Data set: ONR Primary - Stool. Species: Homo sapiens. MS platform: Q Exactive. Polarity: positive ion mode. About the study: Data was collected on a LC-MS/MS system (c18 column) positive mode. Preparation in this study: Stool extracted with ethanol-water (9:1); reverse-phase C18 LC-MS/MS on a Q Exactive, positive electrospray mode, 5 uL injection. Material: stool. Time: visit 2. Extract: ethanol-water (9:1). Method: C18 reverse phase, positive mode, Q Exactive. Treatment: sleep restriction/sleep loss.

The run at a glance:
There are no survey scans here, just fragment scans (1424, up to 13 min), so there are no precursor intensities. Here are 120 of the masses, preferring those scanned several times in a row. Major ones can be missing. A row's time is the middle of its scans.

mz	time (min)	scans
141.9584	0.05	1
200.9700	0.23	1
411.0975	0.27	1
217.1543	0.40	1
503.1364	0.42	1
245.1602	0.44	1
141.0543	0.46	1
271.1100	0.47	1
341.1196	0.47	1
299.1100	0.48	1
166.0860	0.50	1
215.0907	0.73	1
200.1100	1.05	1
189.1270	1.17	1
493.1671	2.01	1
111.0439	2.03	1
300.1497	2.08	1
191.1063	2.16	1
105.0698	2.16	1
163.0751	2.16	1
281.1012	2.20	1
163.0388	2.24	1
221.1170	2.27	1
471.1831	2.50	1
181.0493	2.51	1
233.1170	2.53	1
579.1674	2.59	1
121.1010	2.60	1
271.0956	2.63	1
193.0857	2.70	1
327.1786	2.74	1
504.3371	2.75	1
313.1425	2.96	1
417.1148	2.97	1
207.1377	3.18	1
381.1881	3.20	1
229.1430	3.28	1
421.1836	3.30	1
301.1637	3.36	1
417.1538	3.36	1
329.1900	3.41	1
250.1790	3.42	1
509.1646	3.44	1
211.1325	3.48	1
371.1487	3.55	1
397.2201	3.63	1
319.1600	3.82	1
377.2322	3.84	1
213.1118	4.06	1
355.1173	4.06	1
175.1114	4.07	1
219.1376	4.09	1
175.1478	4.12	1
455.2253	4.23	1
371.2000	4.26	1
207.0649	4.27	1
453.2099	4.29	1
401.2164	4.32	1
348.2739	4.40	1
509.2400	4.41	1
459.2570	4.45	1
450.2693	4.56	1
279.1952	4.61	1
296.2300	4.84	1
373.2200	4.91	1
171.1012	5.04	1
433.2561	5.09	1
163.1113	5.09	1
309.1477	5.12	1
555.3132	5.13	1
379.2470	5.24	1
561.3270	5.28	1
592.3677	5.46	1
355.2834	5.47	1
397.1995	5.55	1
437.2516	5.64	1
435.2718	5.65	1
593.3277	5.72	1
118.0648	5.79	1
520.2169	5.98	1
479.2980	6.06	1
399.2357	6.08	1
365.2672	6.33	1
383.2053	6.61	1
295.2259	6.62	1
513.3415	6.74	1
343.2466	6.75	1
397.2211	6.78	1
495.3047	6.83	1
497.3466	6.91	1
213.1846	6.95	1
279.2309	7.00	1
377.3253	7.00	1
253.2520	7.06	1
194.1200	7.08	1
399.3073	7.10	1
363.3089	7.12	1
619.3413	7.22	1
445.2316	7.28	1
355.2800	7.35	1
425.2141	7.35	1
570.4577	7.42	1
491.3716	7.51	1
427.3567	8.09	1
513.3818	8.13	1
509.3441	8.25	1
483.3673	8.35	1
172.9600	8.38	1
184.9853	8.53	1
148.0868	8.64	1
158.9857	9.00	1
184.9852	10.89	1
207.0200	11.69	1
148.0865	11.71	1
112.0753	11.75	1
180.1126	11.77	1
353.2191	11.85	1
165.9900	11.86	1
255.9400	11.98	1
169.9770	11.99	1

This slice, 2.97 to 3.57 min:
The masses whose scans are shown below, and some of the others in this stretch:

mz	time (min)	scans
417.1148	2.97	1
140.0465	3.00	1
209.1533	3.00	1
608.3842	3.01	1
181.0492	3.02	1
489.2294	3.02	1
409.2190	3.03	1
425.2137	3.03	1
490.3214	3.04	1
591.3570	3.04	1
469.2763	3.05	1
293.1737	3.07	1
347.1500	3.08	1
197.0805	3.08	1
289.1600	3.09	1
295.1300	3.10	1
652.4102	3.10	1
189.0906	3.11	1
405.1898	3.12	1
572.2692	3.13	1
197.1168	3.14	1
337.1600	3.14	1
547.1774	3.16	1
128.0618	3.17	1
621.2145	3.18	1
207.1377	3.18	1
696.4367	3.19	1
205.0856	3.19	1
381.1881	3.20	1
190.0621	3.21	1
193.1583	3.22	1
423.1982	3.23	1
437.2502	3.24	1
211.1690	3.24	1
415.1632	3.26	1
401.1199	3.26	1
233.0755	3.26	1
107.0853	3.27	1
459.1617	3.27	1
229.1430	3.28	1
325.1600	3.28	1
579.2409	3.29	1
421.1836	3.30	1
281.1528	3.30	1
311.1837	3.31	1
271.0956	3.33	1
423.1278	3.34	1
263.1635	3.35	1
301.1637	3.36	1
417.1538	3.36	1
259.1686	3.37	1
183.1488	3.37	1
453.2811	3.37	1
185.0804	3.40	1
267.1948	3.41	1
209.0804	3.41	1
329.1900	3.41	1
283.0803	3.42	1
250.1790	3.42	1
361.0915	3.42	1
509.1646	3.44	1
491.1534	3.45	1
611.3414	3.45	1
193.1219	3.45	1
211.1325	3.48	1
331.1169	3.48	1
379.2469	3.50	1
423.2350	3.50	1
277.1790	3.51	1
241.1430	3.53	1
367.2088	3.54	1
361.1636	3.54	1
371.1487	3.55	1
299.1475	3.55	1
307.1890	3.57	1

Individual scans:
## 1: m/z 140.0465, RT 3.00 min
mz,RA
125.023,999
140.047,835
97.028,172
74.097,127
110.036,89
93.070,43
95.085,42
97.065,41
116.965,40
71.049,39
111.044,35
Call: Formula candidates: C3H11NO3P+ 0.32. By mass alone: 125.023 C6H5O3+, 97.028 C5H5O2+.

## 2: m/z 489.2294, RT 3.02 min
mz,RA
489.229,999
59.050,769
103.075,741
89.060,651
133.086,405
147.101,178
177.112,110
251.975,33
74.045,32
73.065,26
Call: Formula candidates: C21H38NaO11+ 0.69; C27H37O6S+ 0.20. The first would be C21H38O11 as [M+Na]+. Under C21H38NaO11+: fragments: 177.112 C8H17O4+, 147.101 C7H15O3+, 133.086 C6H13O3+, 103.075 C5H11O2+, 89.060 C4H9O2+, 59.050 C3H7O+.

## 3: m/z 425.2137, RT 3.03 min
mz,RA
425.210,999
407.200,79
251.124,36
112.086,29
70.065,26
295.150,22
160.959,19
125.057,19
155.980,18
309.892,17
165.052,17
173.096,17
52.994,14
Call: By mass alone: 112.086 C5H10N3+, 70.065 C4H8N+. Often a marker: 70.065 (proline immonium); isomers are possible.

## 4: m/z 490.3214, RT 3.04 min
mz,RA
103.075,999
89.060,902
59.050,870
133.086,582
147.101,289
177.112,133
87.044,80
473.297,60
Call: [M+NH4]+ of C21H44O11, probably COCCOCCOCCOCCOCCOCCOCCOCCOCCOCCO. Class: Organooxygen compounds.
Assigned peaks:
59.050 = C3H7O+
87.044 = C4H7O2+
89.060 = C4H9O2+
103.075 = C5H11O2+ (*CCOCCOC)
133.086 = C6H13O3+
147.101 = C7H15O3+ (*CCOCCOCCOC)
177.112 = C8H17O4+
473.297 = C21H45O11+ loss of NH3
Structure candidates for C21H44O11 [M+NH4]+, most likely first:
COCCOCCOCCOCCOCCOCCOCCOCCOCCOCCO 0.73
other 0.27

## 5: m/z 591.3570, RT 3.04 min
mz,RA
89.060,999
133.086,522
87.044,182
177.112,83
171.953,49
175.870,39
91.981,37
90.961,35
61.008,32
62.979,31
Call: [M+H]+ of C26H54O14; best candidate, uncertain: HO-PEG13-OH, OCCOCCOCCOCCOCCOCCOCCOCCOCCOCCOCCOCCOCCO. Class: Organooxygen compounds.
Assigned peaks:
87.044 = C4H7O2+
89.060 = C4H9O2+
133.086 = C6H13O3+
177.112 = C8H17O4+
Structure candidates for C26H54O14 [M+H]+, most likely first:
HO-PEG13-OH, OCCOCCOCCOCCOCCOCCOCCOCCOCCOCCOCCOCCOCCO 0.57
other 0.43

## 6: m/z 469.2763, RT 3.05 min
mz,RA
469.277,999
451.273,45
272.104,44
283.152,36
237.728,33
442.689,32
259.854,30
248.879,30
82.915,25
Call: Best ion formula, uncertain: C21H37N6O6+. This scan alone may not settle the call.

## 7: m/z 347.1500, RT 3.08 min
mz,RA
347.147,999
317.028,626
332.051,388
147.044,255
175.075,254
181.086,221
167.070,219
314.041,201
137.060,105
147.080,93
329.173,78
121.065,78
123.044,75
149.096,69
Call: Ion C19H23O6+, likely [M+H]+ of C19H22O6; structure open.
Assigned peaks:
121.065 = C8H9O+
123.044 = C7H7O2+
137.060 = C8H9O2+
147.044 = C9H7O2+
147.080 = C10H11O+
149.096 = C10H13O+ loss of C9H10O5
167.070 = C9H11O3+ loss of C10H12O3
175.075 = C11H11O2+ loss of C8H12O4
181.086 = C10H13O3+ loss of C9H10O3
347.147 = precursor

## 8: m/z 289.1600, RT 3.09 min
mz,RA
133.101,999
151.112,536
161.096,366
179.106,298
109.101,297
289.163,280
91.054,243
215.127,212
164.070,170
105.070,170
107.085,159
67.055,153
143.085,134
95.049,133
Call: By mass alone: 151.112 C10H15O+, 143.085 C11H11+, 133.101 C10H13+, 109.101 C8H13+, 107.085 C8H11+, 105.070 C8H9+, 95.049 C6H7O+, 91.054 C7H7+, 67.055 C5H7+. Often a marker: 91.054 (benzyl or tropylium); isomers are possible.

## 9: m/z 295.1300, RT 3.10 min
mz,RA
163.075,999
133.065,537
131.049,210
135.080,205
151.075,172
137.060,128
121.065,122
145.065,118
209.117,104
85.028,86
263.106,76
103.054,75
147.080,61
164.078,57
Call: Best ion formula, uncertain: C19H19O3+.
Assigned peaks:
85.028 = C4H5O2+
103.054 = C8H7+ loss of C11H12O3
121.065 = C8H9O+ loss of C11H10O2
131.049 = C9H7O+ loss of C10H12O2
133.065 = C9H9O+ loss of C10H10O2
135.080 = C9H11O+ loss of C10H8O2
137.060 = C8H9O2+ loss of C11H10O
145.065 = C10H9O+ loss of C9H10O2
147.080 = C10H11O+ loss of C9H8O2
151.075 = C9H11O2+ loss of C10H8O
163.075 = C10H11O2+ loss of C9H8O
263.106 = C18H15O2+ loss of CH4O

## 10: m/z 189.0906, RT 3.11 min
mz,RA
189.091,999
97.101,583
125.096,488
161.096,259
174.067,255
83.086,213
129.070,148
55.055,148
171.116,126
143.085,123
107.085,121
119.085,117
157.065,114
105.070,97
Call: Composition C12H13O2+; not identified further.
Assigned peaks:
55.055 = C4H7+ loss of C8H6O2
105.070 = C8H9+ loss of C4H4O2
107.085 = C8H11+ loss of C4H2O2
119.085 = C9H11+ loss of C3H2O2
129.070 = C10H9+ loss of C2H4O2
143.085 = C11H11+ loss of CH2O2
157.065 = C11H9O+ loss of CH4O
161.096 = C11H13O+ loss of CO
174.067 = C11H10O2+•
189.091 = precursor

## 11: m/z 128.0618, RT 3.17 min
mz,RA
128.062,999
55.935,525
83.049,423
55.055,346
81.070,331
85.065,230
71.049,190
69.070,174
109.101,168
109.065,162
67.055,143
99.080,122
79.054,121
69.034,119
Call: By mass alone: 67.055 C5H7+.

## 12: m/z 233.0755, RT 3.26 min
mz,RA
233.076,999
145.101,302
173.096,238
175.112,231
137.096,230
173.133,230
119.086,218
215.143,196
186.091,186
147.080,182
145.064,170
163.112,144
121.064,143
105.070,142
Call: By mass alone: 145.101 C11H13+, 121.064 C8H9O+, 119.086 C9H11+, 105.070 C8H9+.

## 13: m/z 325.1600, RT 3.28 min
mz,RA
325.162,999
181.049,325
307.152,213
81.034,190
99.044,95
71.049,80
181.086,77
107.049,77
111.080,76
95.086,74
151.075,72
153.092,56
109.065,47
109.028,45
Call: Best ion formula, uncertain: C15H26NaO6+.
Assigned peaks:
71.049 = C4H7O+
81.034 = C5H5O+
95.086 = C7H11+
99.044 = C5H7O2+
107.049 = C7H7O+
109.028 = C6H5O2+
109.065 = C7H9O+
111.080 = C7H11O+
151.075 = C9H11O2+
181.086 = C10H13O3+
307.152 = C15H24NaO5+ loss of H2O
325.162 = precursor

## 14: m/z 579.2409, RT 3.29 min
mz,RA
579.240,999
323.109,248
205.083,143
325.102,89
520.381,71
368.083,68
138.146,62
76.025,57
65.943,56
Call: Composition C27H40NaO12+; not identified further. This scan alone may not settle the call.

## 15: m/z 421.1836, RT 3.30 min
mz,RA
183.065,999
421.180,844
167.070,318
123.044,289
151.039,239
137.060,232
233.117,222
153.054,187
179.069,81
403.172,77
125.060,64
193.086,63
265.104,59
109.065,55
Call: By mass alone: 167.070 C9H11O3+, 153.054 C8H9O3+, 125.060 C7H9O2+, 123.044 C7H7O2+, 109.065 C7H9O+.

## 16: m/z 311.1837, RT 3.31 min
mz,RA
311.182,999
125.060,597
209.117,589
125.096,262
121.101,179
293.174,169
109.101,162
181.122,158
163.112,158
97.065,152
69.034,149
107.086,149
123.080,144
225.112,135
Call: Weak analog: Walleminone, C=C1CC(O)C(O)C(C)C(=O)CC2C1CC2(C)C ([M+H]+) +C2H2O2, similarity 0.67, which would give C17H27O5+. Formula candidates: C17H27O5+ 0.85. Under C17H27O5+: peaks explained: 293.174 C17H25O4+, 225.112 C12H17O4+, 209.117 C12H17O3+, 181.122 C11H17O2+, 163.112 C11H15O+, 125.096 C8H13O+, 125.060 C7H9O2+, 123.080 C8H11O+, 121.101 C9H13+, 109.101 C8H13+, 107.086 C8H11+, 97.065 C6H9O+, 69.034 C4H5O+. Mass differences fit H2O to 293.174.

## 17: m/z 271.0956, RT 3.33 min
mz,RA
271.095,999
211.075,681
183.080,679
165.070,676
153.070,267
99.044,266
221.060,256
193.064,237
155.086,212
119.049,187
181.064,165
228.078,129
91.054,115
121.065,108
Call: Tentatively COc1cc(C=Cc2ccc(O)c(C=O)c2)ccc1O or a related isomer (C16H14O4, [M+H]+). Class: Stilbenes.
Assigned peaks:
91.054 = C7H7+ loss of C9H8O4
99.044 = C5H7O2+ loss of C11H8O2
119.049 = C8H7O+ loss of C8H8O3
121.065 = C8H9O+ loss of C8H6O3
153.070 = C12H9+ loss of C4H6O4
155.086 = C12H11+ loss of C4H4O4
165.070 = C13H9+ loss of C3H6O4
181.064 = C13H9O+ loss of C3H6O3
183.080 = C13H11O+ loss of C3H4O3
193.064 = C14H9O+ loss of C2H6O3
211.075 = C14H11O2+ loss of C2H4O2
221.060 = C15H9O2+
228.078 = C14H12O3+•
271.095 = precursor
Structure candidates for C16H14O4 [M+H]+, most likely first:
COc1cc(C=Cc2ccc(O)c(C=O)c2)ccc1O 0.12
COc1cc(C=Cc2ccc(O)cc2)cc(C=O)c1O (in silico) 0.05
other 0.83

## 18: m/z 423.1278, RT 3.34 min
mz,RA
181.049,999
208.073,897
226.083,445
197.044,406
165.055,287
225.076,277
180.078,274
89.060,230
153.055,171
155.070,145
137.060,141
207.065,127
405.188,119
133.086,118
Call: Ion C20H23O10+, likely [M+H]+ of C20H22O10; structure open.
Assigned peaks:
89.060 = C4H9O2+
133.086 = C6H13O3+
137.060 = C8H9O2+
153.055 = C8H9O3+
155.070 = C8H11O3+
165.055 = C9H9O3+
180.078 = C10H12O3+•
181.049 = C9H9O4+
197.044 = C9H9O5+
207.065 = C11H11O4+
208.073 = C11H12O4+•
225.076 = C11H13O5+ loss of C9H10O5
226.083 = C11H14O5+•
Structure candidates for C20H22O10 [M+H]+, most likely first:
COc1cc(C(=O)C(CO)Oc2c(OC)cc(C(=O)O)cc2OC)cc(OC)c1O 0.47
other 0.53

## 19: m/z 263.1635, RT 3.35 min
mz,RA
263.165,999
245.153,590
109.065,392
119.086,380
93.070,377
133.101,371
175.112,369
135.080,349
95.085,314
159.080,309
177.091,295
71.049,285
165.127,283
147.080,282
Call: Composition C16H23O3+; not identified further.
Assigned peaks:
71.049 = C4H7O+ loss of C12H16O2
93.070 = C7H9+ loss of C9H14O3
95.085 = C7H11+ loss of C9H12O3
109.065 = C7H9O+ loss of C9H14O2
119.086 = C9H11+ loss of C7H12O3
133.101 = C10H13+ loss of C6H10O3
135.080 = C9H11O+ loss of C7H12O2
147.080 = C10H11O+ loss of C6H12O2
159.080 = C11H11O+ loss of C5H12O2
165.127 = C11H17O+ loss of C5H6O2
175.112 = C12H15O+ loss of C4H8O2
177.091 = C11H13O2+ loss of C5H10O
245.153 = C16H21O2+ loss of H2O
263.165 = precursor

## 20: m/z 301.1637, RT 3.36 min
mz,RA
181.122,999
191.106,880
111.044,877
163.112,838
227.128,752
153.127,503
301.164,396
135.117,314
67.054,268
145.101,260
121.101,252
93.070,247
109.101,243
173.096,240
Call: Best ion formula, uncertain: C15H25O6+.
Assigned peaks:
67.054 = C5H7+
93.070 = C7H9+
109.101 = C8H13+ loss of C7H12O6
111.044 = C6H7O2+ loss of C9H18O4
121.101 = C9H13+ loss of C6H12O6
135.117 = C10H15+ loss of C5H10O6
145.101 = C11H13+
153.127 = C10H17O+ loss of C5H8O5
163.112 = C11H15O+ loss of C4H10O5
173.096 = C12H13O+
181.122 = C11H17O2+ loss of C4H8O4
191.106 = C12H15O2+
227.128 = C12H19O4+ loss of C3H6O2
301.164 = precursor

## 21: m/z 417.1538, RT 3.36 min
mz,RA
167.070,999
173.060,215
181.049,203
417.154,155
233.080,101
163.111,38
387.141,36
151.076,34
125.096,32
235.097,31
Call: Composition C22H25O8+; not identified further. Class: Furanoid lignans.
Assigned peaks:
167.070 = C9H11O3+
173.060 = C11H9O2+
181.049 = C9H9O4+
233.080 = C13H13O4+ loss of C9H12O4
417.154 = precursor
Structure candidates for C22H26O9 [M+H-H2O]+, most likely first:
Ciwujiatone, COc1cc(C(=O)C2COC(c3cc(OC)c(O)c(OC)c3)C2CO)cc(OC)c1O 0.17
other 0.83

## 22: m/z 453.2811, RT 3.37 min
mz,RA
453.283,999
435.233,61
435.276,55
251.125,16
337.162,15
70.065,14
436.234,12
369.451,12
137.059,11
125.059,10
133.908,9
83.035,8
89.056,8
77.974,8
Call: By mass alone: 125.059 C7H9O2+, 70.065 C4H8N+. Often a marker: 70.065 (proline immonium); isomers are possible.

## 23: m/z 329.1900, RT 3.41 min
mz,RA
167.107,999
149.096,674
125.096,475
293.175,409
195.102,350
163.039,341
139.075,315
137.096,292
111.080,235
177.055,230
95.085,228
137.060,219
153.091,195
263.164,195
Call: By mass alone: 149.096 C10H13O+, 137.096 C9H13O+, 137.060 C8H9O2+, 125.096 C8H13O+, 111.080 C7H11O+, 95.085 C7H11+.

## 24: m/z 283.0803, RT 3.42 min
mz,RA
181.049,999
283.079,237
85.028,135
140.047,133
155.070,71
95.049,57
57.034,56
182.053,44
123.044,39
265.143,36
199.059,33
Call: Ion C13H15O7+, likely [M+H]+ of C13H14O7; structure open. Class: Benzene and substituted derivatives.
Assigned peaks:
57.034 = C3H5O+
85.028 = C4H5O2+ loss of C9H10O5
95.049 = C6H7O+ loss of C7H8O6
140.047 = C7H8O3+•
155.070 = C8H11O3+ loss of C5H4O4
181.049 = C9H9O4+ loss of C4H6O3
283.079 = precursor
Structure candidates for C13H14O7 [M+H]+, most likely first:
COc1cc(C(=O)OC2COC(=O)C2)cc(OC)c1O (in silico) 0.19
other 0.81

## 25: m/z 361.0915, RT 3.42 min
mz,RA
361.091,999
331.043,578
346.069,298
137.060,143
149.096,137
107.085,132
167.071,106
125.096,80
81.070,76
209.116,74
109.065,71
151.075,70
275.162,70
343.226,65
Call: Ion C18H17O8+, likely [M+H]+ of C18H16O8; structure open. Class: Flavonoids.
Assigned peaks:
81.070 = C6H9+
107.085 = C8H11+
109.065 = C7H9O+
137.060 = C8H9O2+
149.096 = C10H13O+
151.075 = C9H11O2+
167.071 = C9H11O3+ loss of C9H6O5
331.043 = C16H11O8+ loss of C2H6
346.069 = C17H14O8+•
361.091 = precursor
Structure candidates for C18H16O8 [M+H]+, most likely first:
Sideritoflavone, COc1c(OC)c(O)c2c(=O)cc(-c3ccc(O)c(O)c3)oc2c1OC 0.10
Thymonin, COc1cc(-c2cc(=O)c3c(O)c(O)c(OC)c(OC)c3o2)ccc1O 0.04
other 0.86

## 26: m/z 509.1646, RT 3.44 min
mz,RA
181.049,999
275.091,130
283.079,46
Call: Ion C24H29O12+, likely [M+H]+ of C24H28O12; structure open.
Assigned peaks:
181.049 = C9H9O4+
275.091 = C15H15O5+

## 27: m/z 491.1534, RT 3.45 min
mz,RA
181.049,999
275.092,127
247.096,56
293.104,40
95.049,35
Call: Best ion formula, uncertain: C24H27O11+.
Assigned peaks:
181.049 = C9H9O4+
247.096 = C14H15O4+
275.092 = C15H15O5+

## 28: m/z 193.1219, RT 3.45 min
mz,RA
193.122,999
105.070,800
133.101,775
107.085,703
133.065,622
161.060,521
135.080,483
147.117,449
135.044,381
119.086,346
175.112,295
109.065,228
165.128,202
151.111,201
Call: Likely Jasmonic acid, CCC=CCC1C(=O)CCC1CC(=O)O or a close isomer (C12H18O3, [M+H-H2O]+).
Assigned peaks:
105.070 = C8H9+ loss of C4H8O2
107.085 = C8H11+ loss of C4H6O2
109.065 = C7H9O+ loss of C5H8O
119.086 = C9H11+ loss of C3H6O2
133.065 = C9H9O+ loss of C3H8O
133.101 = C10H13+ loss of C2H4O2
135.044 = C8H7O2+ loss of C4H10
135.080 = C9H11O+ loss of C3H6O
147.117 = C11H15+ loss of CH2O2
151.111 = C10H15O+ loss of C2H2O
165.128 = C11H17O+ loss of CO
175.112 = C12H15O+ loss of H2O
193.122 = precursor
Structure candidates for C12H18O3 [M+H-H2O]+, most likely first:
Jasmonic acid, CCC=CCC1C(=O)CCC1CC(=O)O 0.32
other 0.68

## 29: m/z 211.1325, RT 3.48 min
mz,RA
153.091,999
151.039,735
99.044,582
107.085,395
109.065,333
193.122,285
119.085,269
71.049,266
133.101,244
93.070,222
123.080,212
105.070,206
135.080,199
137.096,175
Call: Ion C12H19O3+, likely [M+H]+ of C12H18O3; structure open.
Assigned peaks:
71.049 = C4H7O+ loss of C8H12O2
93.070 = C7H9+ loss of C5H10O3
99.044 = C5H7O2+ loss of C7H12O
105.070 = C8H9+ loss of C4H10O3
107.085 = C8H11+ loss of C4H8O3
109.065 = C7H9O+ loss of C5H10O2
119.085 = C9H11+ loss of C3H8O3
123.080 = C8H11O+ loss of C4H8O2
133.101 = C10H13+ loss of C2H6O3
135.080 = C9H11O+ loss of C3H8O2
137.096 = C9H13O+ loss of C3H6O2
153.091 = C9H13O2+ loss of C3H6O
193.122 = C12H17O2+ loss of H2O

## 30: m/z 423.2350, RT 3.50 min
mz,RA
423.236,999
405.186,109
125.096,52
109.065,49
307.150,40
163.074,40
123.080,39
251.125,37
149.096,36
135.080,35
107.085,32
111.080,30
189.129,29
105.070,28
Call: By mass alone: 149.096 C10H13O+, 135.080 C9H11O+, 125.096 C8H13O+, 123.080 C8H11O+, 109.065 C7H9O+, 107.085 C8H11+.

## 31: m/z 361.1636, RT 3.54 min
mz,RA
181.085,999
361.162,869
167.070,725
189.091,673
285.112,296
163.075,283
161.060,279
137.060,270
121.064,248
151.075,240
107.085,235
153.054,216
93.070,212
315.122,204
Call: Possibly a dimer of the ion at 181.085. Formula candidates: C20H25O6+ 0.89. Under C20H25O6+: assigned ions: 315.122 C18H19O5+, 285.112 C17H17O4+, 189.091 C12H13O2+, 181.085 C10H13O3+, 167.070 C9H11O3+, 163.075 C10H11O2+, 161.060 C10H9O2+, 153.054 C8H9O3+, 151.075 C9H11O2+, 137.060 C8H9O2+, 121.064 C8H9O+, 107.085 C8H11+, 93.070 C7H9+. Mass differences fit C2H6O to 315.122.

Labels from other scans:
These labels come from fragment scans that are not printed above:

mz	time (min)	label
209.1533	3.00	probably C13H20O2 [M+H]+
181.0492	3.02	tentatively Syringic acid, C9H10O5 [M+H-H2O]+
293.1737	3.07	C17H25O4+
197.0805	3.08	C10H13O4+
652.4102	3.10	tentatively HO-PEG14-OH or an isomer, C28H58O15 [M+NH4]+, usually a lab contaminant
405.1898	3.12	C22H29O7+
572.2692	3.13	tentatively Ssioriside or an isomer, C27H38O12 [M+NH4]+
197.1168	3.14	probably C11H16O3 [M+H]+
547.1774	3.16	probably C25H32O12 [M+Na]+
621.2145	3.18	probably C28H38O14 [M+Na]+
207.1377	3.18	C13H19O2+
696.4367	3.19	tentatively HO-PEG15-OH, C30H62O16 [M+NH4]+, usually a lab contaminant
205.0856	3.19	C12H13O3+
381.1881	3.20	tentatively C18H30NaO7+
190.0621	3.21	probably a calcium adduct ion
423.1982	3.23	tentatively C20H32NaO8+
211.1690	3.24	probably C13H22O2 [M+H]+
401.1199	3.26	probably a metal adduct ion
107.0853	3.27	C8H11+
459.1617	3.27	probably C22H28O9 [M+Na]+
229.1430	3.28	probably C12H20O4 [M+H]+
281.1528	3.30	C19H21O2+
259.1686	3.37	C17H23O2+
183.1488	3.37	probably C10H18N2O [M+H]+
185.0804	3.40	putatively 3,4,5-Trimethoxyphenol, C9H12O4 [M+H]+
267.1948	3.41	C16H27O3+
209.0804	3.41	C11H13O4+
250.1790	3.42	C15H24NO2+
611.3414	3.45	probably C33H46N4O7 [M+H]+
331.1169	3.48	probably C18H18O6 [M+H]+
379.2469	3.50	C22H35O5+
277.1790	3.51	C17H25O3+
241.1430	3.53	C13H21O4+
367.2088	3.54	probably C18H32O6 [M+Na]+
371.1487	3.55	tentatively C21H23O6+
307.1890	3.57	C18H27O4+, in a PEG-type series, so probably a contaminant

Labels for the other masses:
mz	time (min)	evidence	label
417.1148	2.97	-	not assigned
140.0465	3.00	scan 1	not assigned
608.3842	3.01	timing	probably [M+NH4]+ of the molecule that gives 591.3570 (tentatively HO-PEG13-OH), usually a lab contaminant
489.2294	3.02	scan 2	not assigned
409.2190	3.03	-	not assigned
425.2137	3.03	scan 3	not assigned
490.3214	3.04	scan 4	likely COCCOCCOCCOCCOCCOCCOCCOCCOCCOCCO, C21H44O11 [M+NH4]+, usually a lab contaminant
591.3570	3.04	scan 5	tentatively HO-PEG13-OH, C26H54O14 [M+H]+, usually a lab contaminant
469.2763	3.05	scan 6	tentatively C21H37N6O6+
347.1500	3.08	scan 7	probably C19H22O6 [M+H]+
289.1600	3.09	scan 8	not assigned
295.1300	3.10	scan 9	tentatively C19H19O3+
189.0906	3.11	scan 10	C12H13O2+
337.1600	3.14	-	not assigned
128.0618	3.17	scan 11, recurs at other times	not assigned (perhaps background, or a peak's tail)
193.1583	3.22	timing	probably [M+H-H2O]+ of the molecule that gives 211.1690 (C13H22O2)
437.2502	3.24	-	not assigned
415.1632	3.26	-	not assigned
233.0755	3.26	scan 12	not assigned
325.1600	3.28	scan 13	tentatively C15H26NaO6+
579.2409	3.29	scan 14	probably C27H40NaO12+
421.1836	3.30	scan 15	not assigned
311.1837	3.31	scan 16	not assigned
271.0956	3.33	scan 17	tentatively COc1cc(C=Cc2ccc(O)c(C=O)c2)ccc1O or an isomer, C16H14O4 [M+H]+
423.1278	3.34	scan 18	probably C20H22O10 [M+H]+
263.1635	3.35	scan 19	C16H23O3+, in a PEG-type series, so probably a contaminant
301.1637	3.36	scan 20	tentatively C15H25O6+
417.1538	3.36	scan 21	C22H25O8+
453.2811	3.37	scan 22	not assigned
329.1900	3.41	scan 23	not assigned
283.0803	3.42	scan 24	probably C13H14O7 [M+H]+
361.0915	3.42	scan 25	probably C18H16O8 [M+H]+
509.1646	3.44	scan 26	probably C24H28O12 [M+H]+
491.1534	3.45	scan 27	tentatively C24H27O11+
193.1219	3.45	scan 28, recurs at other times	likely Jasmonic acid or an isomer, C12H18O3 [M+H-H2O]+ (perhaps background, or a peak's tail)
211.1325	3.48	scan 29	probably C12H18O3 [M+H]+
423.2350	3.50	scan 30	not assigned
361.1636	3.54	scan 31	not assigned
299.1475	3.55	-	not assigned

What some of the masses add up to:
- At 3.04 min, 2 masses probably come from one molecule, tentatively HO-PEG13-OH (C26H54O14), usually a lab contaminant: 591.3570 [M+H]+ and 608.3842 [M+NH4]+.
- At 3.24 min, 2 masses probably come from one molecule, C13H22O2: 211.1690 [M+H]+ and 193.1583 [M+H-H2O]+.